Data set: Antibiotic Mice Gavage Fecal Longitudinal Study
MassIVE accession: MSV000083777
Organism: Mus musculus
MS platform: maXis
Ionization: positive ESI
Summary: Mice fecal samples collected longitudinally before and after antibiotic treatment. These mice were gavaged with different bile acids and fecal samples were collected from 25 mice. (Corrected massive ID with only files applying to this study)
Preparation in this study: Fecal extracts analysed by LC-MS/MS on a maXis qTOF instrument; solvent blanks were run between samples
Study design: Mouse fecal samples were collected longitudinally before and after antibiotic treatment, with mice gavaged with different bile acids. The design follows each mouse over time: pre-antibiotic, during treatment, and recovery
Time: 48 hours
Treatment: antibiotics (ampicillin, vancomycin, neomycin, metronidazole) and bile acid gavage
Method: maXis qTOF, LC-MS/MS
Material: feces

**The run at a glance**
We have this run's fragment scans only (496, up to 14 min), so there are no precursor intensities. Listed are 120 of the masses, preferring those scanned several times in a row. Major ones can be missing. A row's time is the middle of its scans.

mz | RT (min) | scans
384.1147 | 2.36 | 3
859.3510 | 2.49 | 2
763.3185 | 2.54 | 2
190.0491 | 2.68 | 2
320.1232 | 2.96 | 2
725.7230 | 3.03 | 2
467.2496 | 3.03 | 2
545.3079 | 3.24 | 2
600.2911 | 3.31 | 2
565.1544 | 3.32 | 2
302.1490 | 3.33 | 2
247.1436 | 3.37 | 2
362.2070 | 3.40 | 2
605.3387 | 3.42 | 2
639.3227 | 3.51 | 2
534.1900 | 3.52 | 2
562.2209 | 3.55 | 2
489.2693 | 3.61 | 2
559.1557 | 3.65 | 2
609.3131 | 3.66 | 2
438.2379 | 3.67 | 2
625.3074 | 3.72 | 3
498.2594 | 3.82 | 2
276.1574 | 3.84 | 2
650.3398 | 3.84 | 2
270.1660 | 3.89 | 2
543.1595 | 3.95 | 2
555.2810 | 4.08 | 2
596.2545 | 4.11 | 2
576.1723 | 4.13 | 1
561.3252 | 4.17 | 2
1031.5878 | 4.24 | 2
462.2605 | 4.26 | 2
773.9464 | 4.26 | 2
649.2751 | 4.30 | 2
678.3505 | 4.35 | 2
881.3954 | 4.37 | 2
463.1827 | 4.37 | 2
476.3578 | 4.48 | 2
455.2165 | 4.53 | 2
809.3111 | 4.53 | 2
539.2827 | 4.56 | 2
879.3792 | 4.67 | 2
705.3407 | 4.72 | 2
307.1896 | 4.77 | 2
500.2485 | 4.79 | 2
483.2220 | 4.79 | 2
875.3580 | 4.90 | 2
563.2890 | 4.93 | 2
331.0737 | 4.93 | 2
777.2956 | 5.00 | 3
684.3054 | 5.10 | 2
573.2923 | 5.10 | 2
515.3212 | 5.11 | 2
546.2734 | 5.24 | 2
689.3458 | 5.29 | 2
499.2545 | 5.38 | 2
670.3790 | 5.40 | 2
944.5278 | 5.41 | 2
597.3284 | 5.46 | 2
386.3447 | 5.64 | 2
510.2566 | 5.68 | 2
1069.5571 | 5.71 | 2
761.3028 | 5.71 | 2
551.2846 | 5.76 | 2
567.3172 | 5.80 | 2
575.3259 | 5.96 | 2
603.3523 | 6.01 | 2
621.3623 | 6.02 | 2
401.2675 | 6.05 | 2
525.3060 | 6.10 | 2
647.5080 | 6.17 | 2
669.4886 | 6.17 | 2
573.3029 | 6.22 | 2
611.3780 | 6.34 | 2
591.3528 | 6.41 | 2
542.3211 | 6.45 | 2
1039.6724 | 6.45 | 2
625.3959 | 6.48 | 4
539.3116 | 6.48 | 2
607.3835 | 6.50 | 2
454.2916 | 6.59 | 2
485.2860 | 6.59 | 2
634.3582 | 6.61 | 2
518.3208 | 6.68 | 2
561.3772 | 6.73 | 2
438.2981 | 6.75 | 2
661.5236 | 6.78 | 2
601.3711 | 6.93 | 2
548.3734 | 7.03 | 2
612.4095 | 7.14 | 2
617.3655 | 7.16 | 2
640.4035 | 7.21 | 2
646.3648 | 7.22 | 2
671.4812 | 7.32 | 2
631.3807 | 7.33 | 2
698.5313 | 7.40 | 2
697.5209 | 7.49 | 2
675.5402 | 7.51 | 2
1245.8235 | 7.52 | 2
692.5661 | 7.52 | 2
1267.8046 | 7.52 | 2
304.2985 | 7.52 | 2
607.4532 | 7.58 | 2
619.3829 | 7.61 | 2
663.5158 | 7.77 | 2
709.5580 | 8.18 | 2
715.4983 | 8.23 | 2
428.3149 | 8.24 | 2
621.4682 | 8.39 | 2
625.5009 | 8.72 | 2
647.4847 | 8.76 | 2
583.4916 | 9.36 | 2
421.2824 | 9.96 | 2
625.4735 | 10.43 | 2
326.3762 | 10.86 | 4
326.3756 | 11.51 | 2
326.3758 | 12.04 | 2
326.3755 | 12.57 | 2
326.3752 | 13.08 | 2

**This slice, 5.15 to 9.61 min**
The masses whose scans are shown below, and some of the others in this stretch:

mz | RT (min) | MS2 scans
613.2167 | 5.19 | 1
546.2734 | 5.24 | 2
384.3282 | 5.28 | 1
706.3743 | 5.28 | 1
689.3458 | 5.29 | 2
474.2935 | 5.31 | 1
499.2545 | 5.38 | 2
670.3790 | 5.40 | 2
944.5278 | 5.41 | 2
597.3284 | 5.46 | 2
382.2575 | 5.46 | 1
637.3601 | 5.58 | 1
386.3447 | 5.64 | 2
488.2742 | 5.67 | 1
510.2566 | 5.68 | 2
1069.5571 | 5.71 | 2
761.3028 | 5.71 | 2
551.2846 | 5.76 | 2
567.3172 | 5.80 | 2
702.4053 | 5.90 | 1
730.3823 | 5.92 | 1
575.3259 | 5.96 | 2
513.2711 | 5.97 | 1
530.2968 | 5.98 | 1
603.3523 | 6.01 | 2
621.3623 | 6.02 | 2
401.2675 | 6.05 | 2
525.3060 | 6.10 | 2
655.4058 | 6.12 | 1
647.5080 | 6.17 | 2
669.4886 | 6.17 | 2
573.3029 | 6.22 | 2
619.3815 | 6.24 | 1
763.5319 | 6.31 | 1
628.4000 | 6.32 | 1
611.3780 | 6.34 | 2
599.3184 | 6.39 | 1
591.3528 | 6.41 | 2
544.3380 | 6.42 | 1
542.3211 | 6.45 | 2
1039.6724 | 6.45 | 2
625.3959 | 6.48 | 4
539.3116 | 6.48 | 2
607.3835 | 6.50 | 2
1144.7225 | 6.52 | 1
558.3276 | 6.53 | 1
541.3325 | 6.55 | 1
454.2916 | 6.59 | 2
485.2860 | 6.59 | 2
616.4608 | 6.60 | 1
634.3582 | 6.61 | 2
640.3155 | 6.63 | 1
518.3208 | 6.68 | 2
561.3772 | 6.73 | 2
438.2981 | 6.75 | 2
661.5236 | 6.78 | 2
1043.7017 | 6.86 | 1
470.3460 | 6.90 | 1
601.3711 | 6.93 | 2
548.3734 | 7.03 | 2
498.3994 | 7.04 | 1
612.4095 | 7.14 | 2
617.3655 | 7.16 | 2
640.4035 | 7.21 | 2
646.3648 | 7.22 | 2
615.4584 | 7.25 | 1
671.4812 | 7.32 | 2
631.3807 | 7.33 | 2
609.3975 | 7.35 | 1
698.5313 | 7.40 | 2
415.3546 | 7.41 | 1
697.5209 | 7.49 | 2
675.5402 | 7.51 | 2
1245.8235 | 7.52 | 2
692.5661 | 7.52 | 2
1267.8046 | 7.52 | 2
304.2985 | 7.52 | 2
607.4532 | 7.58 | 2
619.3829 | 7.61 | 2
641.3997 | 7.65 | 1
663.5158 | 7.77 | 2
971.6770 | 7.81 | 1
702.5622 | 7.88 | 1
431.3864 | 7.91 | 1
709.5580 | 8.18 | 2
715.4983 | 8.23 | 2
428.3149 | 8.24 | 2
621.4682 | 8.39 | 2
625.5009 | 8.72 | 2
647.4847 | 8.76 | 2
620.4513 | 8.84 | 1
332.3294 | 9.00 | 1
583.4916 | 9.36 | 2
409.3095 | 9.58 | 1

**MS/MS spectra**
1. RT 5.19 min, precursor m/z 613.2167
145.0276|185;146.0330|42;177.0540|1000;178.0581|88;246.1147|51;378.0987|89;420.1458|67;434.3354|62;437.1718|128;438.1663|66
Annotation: Ion formula probably C34H33N2O9+.
Peaks:
- 177.0540 C10H9O3+
- 145.0276 C9H5O2+

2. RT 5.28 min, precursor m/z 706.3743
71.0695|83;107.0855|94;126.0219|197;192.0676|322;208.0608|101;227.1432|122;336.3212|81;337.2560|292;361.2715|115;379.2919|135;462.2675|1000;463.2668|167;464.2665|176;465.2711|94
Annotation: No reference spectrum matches. Formula: undetermined. Fragments with one fitting formula: 107.0855 C8H11+.

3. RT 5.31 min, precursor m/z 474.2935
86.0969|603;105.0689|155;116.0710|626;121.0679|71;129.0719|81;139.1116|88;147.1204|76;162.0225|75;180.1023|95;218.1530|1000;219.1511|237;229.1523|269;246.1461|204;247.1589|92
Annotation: Ion formula probably C26H40N3O5+. A better scan would help confirm this.
Peaks:
- 218.1530 C14H20NO+
- 180.1023 C10H14NO2+
- 139.1116 C9H15O+
- 116.0710 C5H10NO2+
- 105.0689 C8H9+
- 86.0969 C5H12N+

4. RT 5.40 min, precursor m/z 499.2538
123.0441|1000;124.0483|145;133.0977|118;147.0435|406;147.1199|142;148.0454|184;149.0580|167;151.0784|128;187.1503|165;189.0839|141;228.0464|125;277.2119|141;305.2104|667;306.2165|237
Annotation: C25H39O10+; most likely C25H38O10 as [M+H]+. No structure assigned. A better scan would help confirm this.
Peaks:
- 305.2104 C19H29O3+
- 147.0435 C9H7O2+
- 123.0441 C7H7O2+

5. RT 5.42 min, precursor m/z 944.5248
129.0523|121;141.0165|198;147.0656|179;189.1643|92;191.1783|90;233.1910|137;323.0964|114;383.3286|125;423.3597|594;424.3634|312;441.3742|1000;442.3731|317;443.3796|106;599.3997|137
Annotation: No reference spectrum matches. Formula: undetermined.

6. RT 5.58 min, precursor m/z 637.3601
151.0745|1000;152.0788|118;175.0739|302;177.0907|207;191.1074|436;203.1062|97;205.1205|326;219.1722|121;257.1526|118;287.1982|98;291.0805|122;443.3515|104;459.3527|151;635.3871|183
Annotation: Ion formula probably C34H53O11+. Another ion of the same compound would help confirm this.
Peaks:
- 443.3515 C29H47O3+
- 257.1526 C17H21O2+
- 203.1062 C13H15O2+
- 191.1074 C12H15O2+
- 177.0907 C11H13O2+
- 151.0745 C9H11O2+

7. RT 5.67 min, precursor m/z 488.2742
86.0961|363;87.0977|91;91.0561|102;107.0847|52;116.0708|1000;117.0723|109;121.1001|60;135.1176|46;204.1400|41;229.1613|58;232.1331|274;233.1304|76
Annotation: C26H38N3O6+; most likely C26H37N3O6 as [M+H]+. No structure assigned. Class: Carboxylic acids and derivatives.
Peaks:
- 232.1331 C14H18NO2+
- 135.1176 C10H15+
- 121.1001 C9H13+
- 116.0708 C5H10NO2+
- 107.0847 C8H11+
- 86.0961 C5H12N+

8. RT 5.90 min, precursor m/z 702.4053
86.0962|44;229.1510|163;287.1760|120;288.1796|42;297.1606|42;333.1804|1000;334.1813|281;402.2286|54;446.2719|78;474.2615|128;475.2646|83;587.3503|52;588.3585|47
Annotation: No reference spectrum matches. Formula: undetermined.

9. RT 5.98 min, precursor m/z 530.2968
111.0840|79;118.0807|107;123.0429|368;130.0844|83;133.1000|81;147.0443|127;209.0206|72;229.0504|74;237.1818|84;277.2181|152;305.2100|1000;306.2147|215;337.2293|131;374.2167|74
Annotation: Ion formula probably C26H44NO10+. A better scan would help confirm this.
Chance of each structure for C26H40O10 [M+NH4]+:
- Adenostemmoside G, CC1(C(=O)OC2OC(CO)C(O)C(O)C2O)CCCC2(C)C1CCC13CC4CC(OC4(CO)C1O)C23, p=0.10
- CC1(C(=O)OC2OC(CO)C(O)C(O)C2O)CCCC2(C)C1CCC13CC4CC(OC4(C)C1O)C23O, p=0.03
- something else, p=0.87
Peaks:
- 374.2167 C18H32NO7+
- 305.2100 C19H29O3+
- 229.0504 C13H9O4+
- 147.0443 C9H7O2+
- 133.1000 C10H13+
- 123.0429 C7H7O2+

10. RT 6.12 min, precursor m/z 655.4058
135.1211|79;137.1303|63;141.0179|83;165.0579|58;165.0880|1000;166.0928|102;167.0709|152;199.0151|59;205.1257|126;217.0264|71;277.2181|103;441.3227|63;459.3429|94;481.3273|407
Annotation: Ion formula probably C35H59O11+. A better scan would help confirm this. Much of the strong signal is not assigned to this ion.

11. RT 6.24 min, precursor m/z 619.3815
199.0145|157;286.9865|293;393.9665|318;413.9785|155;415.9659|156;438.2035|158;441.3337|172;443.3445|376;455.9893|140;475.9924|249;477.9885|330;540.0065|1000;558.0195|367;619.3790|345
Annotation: Ion formula probably C33H56NaO9+. Another ion of the same compound would help confirm this. Much of the strong signal is not assigned to this ion.

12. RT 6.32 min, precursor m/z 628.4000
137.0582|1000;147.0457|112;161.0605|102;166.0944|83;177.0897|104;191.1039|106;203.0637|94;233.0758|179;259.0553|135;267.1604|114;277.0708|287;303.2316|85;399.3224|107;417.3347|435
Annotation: Ion formula probably C33H58NO10+. Another ion of the same compound would help confirm this.

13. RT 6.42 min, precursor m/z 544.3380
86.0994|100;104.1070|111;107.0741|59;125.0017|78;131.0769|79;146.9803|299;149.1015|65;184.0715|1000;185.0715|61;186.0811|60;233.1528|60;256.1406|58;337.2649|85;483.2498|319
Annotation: The ion is C28H51NO7P+.

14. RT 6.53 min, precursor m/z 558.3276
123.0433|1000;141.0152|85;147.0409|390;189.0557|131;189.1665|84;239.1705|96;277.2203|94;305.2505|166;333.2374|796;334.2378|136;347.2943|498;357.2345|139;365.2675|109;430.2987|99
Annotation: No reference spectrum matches. Formula: undetermined.

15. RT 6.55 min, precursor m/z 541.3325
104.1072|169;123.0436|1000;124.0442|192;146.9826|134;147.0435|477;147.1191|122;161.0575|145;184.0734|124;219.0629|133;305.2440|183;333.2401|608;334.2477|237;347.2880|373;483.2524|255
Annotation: Ion formula probably C29H49O9+. A better scan would help confirm this.
Peaks:
- 334.2477 C21H34O3+•
- 333.2401 C21H33O3+
- 147.0435 C9H7O2+
- 123.0436 C7H7O2+

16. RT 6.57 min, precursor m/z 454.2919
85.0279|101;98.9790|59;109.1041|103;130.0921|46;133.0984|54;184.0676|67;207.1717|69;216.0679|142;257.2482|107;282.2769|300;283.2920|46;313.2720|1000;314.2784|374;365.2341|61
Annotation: The ion is C21H45NO7P+. A better scan would help confirm this.
Peaks:
- 313.2720 C19H37O3+
- 282.2769 C18H36NO+
- 257.2482 C16H33O2+
- 85.0279 C4H5O2+

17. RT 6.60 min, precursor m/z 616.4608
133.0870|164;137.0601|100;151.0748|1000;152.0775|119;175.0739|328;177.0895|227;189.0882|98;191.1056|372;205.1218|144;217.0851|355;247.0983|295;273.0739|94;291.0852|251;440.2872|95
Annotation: Tentatively CCCCCCCCCCOCCOCCOCCOCCOCCOCCOCCOCCOCCOCCO or a related isomer (C30H62O11, [M+NH4]+). Class: Organooxygen compounds. A better scan would help confirm this.
Peaks:
- 217.0851 C13H13O3+
- 205.1218 C13H17O2+
- 191.1056 C12H15O2+
- 151.0748 C9H11O2+
- 137.0601 C8H9O2+

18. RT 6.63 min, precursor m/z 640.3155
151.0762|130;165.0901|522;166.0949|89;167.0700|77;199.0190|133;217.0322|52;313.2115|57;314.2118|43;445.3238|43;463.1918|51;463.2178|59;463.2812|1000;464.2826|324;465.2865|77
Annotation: Ion formula probably C34H48NaO10+. The selected precursor is its M+1 isotope peak.

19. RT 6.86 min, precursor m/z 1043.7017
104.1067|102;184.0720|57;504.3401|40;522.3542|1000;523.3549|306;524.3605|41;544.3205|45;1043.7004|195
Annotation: The ion is C52H105N2O14P2+. Much of the strong signal is not assigned to this ion.

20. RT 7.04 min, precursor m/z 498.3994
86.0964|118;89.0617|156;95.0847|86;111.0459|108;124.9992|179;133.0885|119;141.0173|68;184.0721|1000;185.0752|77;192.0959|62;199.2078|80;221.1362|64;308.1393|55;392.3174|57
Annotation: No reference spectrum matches. Formula: undetermined. Fragments with one fitting formula: 95.0847 C7H11+, 86.0964 C5H12N+.

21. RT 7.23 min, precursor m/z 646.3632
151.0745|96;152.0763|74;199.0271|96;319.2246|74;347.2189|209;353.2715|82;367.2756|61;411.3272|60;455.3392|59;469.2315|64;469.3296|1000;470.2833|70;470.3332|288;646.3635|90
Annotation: C34H54NaO10+; most likely C34H54O10 as [M+Na]+. No structure assigned. The selected precursor is its M+1 isotope peak.

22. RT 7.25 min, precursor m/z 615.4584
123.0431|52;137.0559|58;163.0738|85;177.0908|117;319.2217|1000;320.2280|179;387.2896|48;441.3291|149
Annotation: Ion formula probably C36H64NaO6+. A better scan would help confirm this.

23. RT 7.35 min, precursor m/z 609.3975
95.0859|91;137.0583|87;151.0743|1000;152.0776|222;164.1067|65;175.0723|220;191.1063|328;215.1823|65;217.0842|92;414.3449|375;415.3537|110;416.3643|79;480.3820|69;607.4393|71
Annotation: Ion formula probably C34H57O9+. Another ion of the same compound would help confirm this.
Peaks:
- 217.0842 C13H13O3+
- 191.1063 C12H15O2+
- 151.0743 C9H11O2+
- 95.0859 C7H11+

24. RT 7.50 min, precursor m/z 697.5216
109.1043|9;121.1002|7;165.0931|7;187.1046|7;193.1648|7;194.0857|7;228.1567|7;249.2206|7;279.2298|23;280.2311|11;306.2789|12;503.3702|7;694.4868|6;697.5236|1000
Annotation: A weak lead: PE-Cer 35:1;O2, C37H75N2O6P, [M+Na]+. Another ion of the same compound would help confirm this.
Peaks:
- 697.5236 C37H75N2NaO6P+ (precursor)
- 306.2789 C20H36NO+
- 249.2206 C17H29O+
- 228.1567 C10H23NNaO3+
- 187.1046 C6H16N2NaO3+
- 121.1002 C9H13+

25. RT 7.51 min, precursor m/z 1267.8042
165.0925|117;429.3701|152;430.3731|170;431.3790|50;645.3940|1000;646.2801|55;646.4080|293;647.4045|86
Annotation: Ion formula probably C70H116NaO18+. Much of the strong signal is not assigned to this ion.

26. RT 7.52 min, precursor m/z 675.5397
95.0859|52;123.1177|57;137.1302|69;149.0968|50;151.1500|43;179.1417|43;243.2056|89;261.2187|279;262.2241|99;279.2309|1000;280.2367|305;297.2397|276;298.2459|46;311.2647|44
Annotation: Elutes with scan 24, and together they fit one molecule, C37H75N2O6P, as [M+Na]+ there and [M+H]+ here. A weak lead: PE-Cer 35:1;O2, C37H75N2O6P, [M+H]+. A better scan would help confirm this.
Peaks:
- 279.2309 C18H31O2+
- 243.2056 C13H27N2O2+
- 179.1417 C12H19O+
- 149.0968 C10H13O+
- 95.0859 C7H11+

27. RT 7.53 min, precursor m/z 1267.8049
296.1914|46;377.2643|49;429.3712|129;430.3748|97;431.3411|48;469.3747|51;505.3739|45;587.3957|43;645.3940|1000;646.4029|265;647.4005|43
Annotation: Ion formula probably C70H116NaO18+. Much of the strong signal is not assigned to this ion.

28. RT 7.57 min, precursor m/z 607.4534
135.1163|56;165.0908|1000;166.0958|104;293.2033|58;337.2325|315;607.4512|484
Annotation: Ion formula probably C34H64NaO7+.
Peaks:
- 607.4512 C34H64NaO7+ (precursor)
- 337.2325 C18H34NaO4+
- 165.0908 C10H13O2+
- 135.1163 C10H15+

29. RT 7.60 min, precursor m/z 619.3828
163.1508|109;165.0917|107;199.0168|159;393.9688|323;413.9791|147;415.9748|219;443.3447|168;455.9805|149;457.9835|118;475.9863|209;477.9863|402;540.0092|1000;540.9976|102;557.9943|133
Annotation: Ion formula probably C35H55O9+. A better scan would help confirm this. Much of the strong signal is not assigned to this ion.

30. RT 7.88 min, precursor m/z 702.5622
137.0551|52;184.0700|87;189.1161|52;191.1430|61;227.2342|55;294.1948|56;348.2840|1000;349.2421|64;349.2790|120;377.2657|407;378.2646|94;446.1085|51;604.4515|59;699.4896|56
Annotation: Ion formula probably C43H76NO6+. A better scan would help confirm this.

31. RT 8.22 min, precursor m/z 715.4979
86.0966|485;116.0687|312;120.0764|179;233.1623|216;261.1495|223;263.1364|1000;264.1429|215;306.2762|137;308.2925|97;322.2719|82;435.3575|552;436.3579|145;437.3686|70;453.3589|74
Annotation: C40H67N4O7+; most likely C40H66N4O7 as [M+H]+. No structure assigned. A better scan would help confirm this.
Peaks:
- 437.3686 C21H49N4O5+
- 435.3575 C26H47N2O3+
- 306.2762 C15H36N3O3+
- 264.1429 C11H22NO6+
- 261.1495 C16H21O3+
- 120.0764 C3H10N3O2+
- 86.0966 C5H12N+

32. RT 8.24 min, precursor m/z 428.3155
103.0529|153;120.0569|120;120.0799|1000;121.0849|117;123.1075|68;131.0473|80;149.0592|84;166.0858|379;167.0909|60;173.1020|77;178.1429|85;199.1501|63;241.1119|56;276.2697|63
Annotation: A weak lead: FA 18:2 amide of phenylalanine, C27H41NO3, [M+H]+.
Peaks:
- 276.2697 C19H34N+
- 178.1429 C8H20NO3+
- 166.0858 C9H12NO2+
- 149.0592 C9H9O2+
- 120.0799 C8H10N+
- 120.0569 C8H8O+•

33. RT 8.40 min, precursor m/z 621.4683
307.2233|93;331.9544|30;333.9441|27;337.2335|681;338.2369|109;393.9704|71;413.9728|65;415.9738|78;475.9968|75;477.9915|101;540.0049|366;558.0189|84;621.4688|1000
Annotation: Ion formula probably C35H66NaO7+. A better scan would help confirm this.

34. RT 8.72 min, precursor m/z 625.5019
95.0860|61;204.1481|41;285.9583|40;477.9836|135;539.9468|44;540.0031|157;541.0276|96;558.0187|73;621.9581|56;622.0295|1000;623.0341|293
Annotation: Ion formula probably C37H69O7+. Another ion of the same compound would help confirm this. Much of the strong signal is not assigned to this ion.

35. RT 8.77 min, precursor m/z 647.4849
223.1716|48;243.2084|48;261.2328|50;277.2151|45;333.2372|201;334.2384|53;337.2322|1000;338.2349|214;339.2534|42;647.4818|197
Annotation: Ion formula probably C37H68NaO7+. Another ion of the same compound would help confirm this.

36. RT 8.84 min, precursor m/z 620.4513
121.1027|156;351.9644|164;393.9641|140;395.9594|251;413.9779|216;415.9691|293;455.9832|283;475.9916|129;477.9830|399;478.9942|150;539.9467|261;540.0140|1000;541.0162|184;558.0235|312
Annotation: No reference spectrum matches. Formula: undetermined.

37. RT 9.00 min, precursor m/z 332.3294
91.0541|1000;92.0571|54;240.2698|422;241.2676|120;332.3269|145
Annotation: Tentatively Benzyl-dimethyl-tetradecylammonium, CCCCCCCCCCCCCC[N+](C)(C)Cc1ccccc1 or a related isomer (C23H42N, [M]+). Class: Benzene and substituted derivatives. A better scan would help confirm this.
Peaks:
- 332.3269 C23H42N+ (precursor)
- 91.0541 C7H7+

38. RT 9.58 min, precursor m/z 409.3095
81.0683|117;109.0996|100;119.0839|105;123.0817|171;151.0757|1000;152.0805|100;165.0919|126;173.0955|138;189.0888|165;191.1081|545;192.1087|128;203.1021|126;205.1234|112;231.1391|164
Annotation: Ion formula probably C28H41O2+.

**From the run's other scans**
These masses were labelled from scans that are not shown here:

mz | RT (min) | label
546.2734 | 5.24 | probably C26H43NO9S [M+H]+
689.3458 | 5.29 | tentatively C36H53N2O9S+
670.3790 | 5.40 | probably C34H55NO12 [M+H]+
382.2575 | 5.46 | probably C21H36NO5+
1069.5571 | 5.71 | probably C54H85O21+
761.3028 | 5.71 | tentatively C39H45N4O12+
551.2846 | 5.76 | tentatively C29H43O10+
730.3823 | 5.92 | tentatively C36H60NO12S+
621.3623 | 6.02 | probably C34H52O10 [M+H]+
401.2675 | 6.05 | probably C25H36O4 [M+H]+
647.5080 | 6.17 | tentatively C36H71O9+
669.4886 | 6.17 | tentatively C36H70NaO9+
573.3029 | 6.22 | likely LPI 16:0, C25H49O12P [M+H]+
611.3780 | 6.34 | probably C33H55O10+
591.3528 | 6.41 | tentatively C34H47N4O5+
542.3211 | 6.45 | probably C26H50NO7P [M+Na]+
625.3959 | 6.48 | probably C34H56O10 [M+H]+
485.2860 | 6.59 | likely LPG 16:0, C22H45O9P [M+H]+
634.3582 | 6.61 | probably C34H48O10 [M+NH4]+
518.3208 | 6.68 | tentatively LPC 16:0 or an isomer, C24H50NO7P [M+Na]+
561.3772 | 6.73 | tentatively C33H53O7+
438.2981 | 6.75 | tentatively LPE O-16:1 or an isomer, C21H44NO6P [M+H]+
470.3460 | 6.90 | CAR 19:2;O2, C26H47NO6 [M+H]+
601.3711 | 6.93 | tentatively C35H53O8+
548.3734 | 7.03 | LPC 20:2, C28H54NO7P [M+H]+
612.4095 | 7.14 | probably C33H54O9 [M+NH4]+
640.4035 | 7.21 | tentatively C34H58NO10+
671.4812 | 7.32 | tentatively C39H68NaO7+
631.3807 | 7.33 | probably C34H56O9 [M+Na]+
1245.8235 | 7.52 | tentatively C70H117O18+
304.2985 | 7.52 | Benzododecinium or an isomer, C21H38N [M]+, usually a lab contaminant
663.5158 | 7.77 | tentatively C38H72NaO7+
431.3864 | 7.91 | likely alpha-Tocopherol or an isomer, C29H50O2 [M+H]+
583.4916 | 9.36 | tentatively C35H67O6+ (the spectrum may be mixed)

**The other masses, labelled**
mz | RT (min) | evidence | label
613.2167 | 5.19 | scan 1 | tentatively C34H33N2O9+
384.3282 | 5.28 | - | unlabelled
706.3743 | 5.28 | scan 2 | unlabelled
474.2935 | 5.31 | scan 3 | tentatively C26H40N3O5+
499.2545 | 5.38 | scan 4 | probably C25H38O10 [M+H]+
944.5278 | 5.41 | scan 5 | unlabelled
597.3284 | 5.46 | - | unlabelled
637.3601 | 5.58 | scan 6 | tentatively C34H53O11+
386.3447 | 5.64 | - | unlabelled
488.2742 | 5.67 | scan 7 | probably C26H37N3O6 [M+H]+
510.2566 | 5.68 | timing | probably [M+Na]+ of the molecule that gives 488.2742 (C26H37N3O6)
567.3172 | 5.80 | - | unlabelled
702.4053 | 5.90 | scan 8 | unlabelled
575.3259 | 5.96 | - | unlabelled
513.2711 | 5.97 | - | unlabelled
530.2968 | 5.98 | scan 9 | tentatively C26H44NO10+
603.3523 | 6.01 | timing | probably [M+H-H2O]+ of the molecule that gives 621.3623 (C34H52O10)
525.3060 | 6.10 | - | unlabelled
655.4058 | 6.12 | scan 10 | tentatively C35H59O11+ (the spectrum may be mixed)
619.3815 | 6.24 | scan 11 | tentatively C33H56NaO9+ (the spectrum may be mixed)
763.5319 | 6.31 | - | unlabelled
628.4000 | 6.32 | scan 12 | tentatively C33H58NO10+
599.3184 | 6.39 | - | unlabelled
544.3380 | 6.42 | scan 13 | probably C28H51NO7P+
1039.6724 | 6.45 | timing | probably [2M+H]+ of the molecule that gives 542.3211 (C26H50NO7P)
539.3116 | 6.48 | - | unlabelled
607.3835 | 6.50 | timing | probably [M+H-H2O]+ of the molecule that gives 625.3959 (C34H56O10)
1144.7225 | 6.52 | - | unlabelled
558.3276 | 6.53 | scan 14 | unlabelled
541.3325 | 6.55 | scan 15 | tentatively C29H49O9+
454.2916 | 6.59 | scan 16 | probably C21H45NO7P+
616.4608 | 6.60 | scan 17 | tentatively CCCCCCCCCCOCCOCCOCCOCCOCCOCCOCCOCCOCCOCCO or an isomer, C30H62O11 [M+NH4]+, usually a lab contaminant
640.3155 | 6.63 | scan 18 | perhaps an isotope peak of C34H48NaO10+
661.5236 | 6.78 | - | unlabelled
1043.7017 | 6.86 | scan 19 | probably C52H105N2O14P2+ (the spectrum may be mixed)
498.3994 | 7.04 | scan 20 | unlabelled
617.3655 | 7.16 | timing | probably [M+Na]+ of the molecule that gives 612.4095 (C33H54O9)
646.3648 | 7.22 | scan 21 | perhaps an isotope peak of C34H54NaO10+
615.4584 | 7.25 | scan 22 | tentatively C36H64NaO6+
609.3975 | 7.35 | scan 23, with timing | probably [M+H]+ of the molecule that gives 631.3807 (C34H56O9)
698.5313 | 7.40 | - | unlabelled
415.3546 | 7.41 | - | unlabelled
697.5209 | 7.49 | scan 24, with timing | probably [M+Na]+ of the molecule that gives 675.5402 (tentatively PE-Cer 35:1;O2)
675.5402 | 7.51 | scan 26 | tentatively PE-Cer 35:1;O2, C37H75N2O6P [M+H]+
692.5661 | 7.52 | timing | probably [M+NH4]+ of the molecule that gives 675.5402 (tentatively PE-Cer 35:1;O2)
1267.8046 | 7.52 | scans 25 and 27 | tentatively C70H116NaO18+ (the spectrum may be mixed)
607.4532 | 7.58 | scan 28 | tentatively C34H64NaO7+
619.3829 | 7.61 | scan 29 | tentatively C35H55O9+ (the spectrum may be mixed)
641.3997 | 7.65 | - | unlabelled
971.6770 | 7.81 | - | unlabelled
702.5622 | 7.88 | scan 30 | tentatively C43H76NO6+
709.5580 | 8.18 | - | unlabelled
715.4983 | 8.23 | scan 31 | probably C40H66N4O7 [M+H]+
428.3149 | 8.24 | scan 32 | tentatively FA 18:2 amide of phenylalanine, C27H41NO3 [M+H]+
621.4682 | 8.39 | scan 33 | tentatively C35H66NaO7+
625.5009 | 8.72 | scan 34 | tentatively C37H69O7+ (the spectrum may be mixed)
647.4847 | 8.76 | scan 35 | tentatively C37H68NaO7+
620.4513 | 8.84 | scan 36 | unlabelled
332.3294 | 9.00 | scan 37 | tentatively Benzyl-dimethyl-tetradecylammonium or an isomer, C23H42N [M]+, usually a lab contaminant
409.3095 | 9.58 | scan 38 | tentatively C28H41O2+

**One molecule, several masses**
- At 5.67 min, 2 masses probably come from one molecule, C26H37N3O6: 488.2742 [M+H]+ and 510.2566 [M+Na]+.
- At 6.02 min, 2 masses probably come from one molecule, C34H52O10: 621.3623 [M+H]+ and 603.3523 [M+H-H2O]+.
- At 6.45 min, 2 masses probably come from one molecule, C26H50NO7P: 542.3211 [M+Na]+ and 1039.6724 [2M+H]+.
- At 6.48 min, 2 masses probably come from one molecule, C34H56O10: 625.3959 [M+H]+ and 607.3835 [M+H-H2O]+.
- At 7.14 min, 2 masses probably come from one molecule, C33H54O9: 612.4095 [M+NH4]+ and 617.3655 [M+Na]+.
- At 7.33 min, 2 masses probably come from one molecule, C34H56O9: 631.3807 [M+Na]+ and 609.3975 [M+H]+.
- At 7.51 min, 3 masses probably come from one molecule, tentatively PE-Cer 35:1;O2 (C37H75N2O6P): 675.5402 [M+H]+, 697.5209 [M+Na]+ and 692.5661 [M+NH4]+.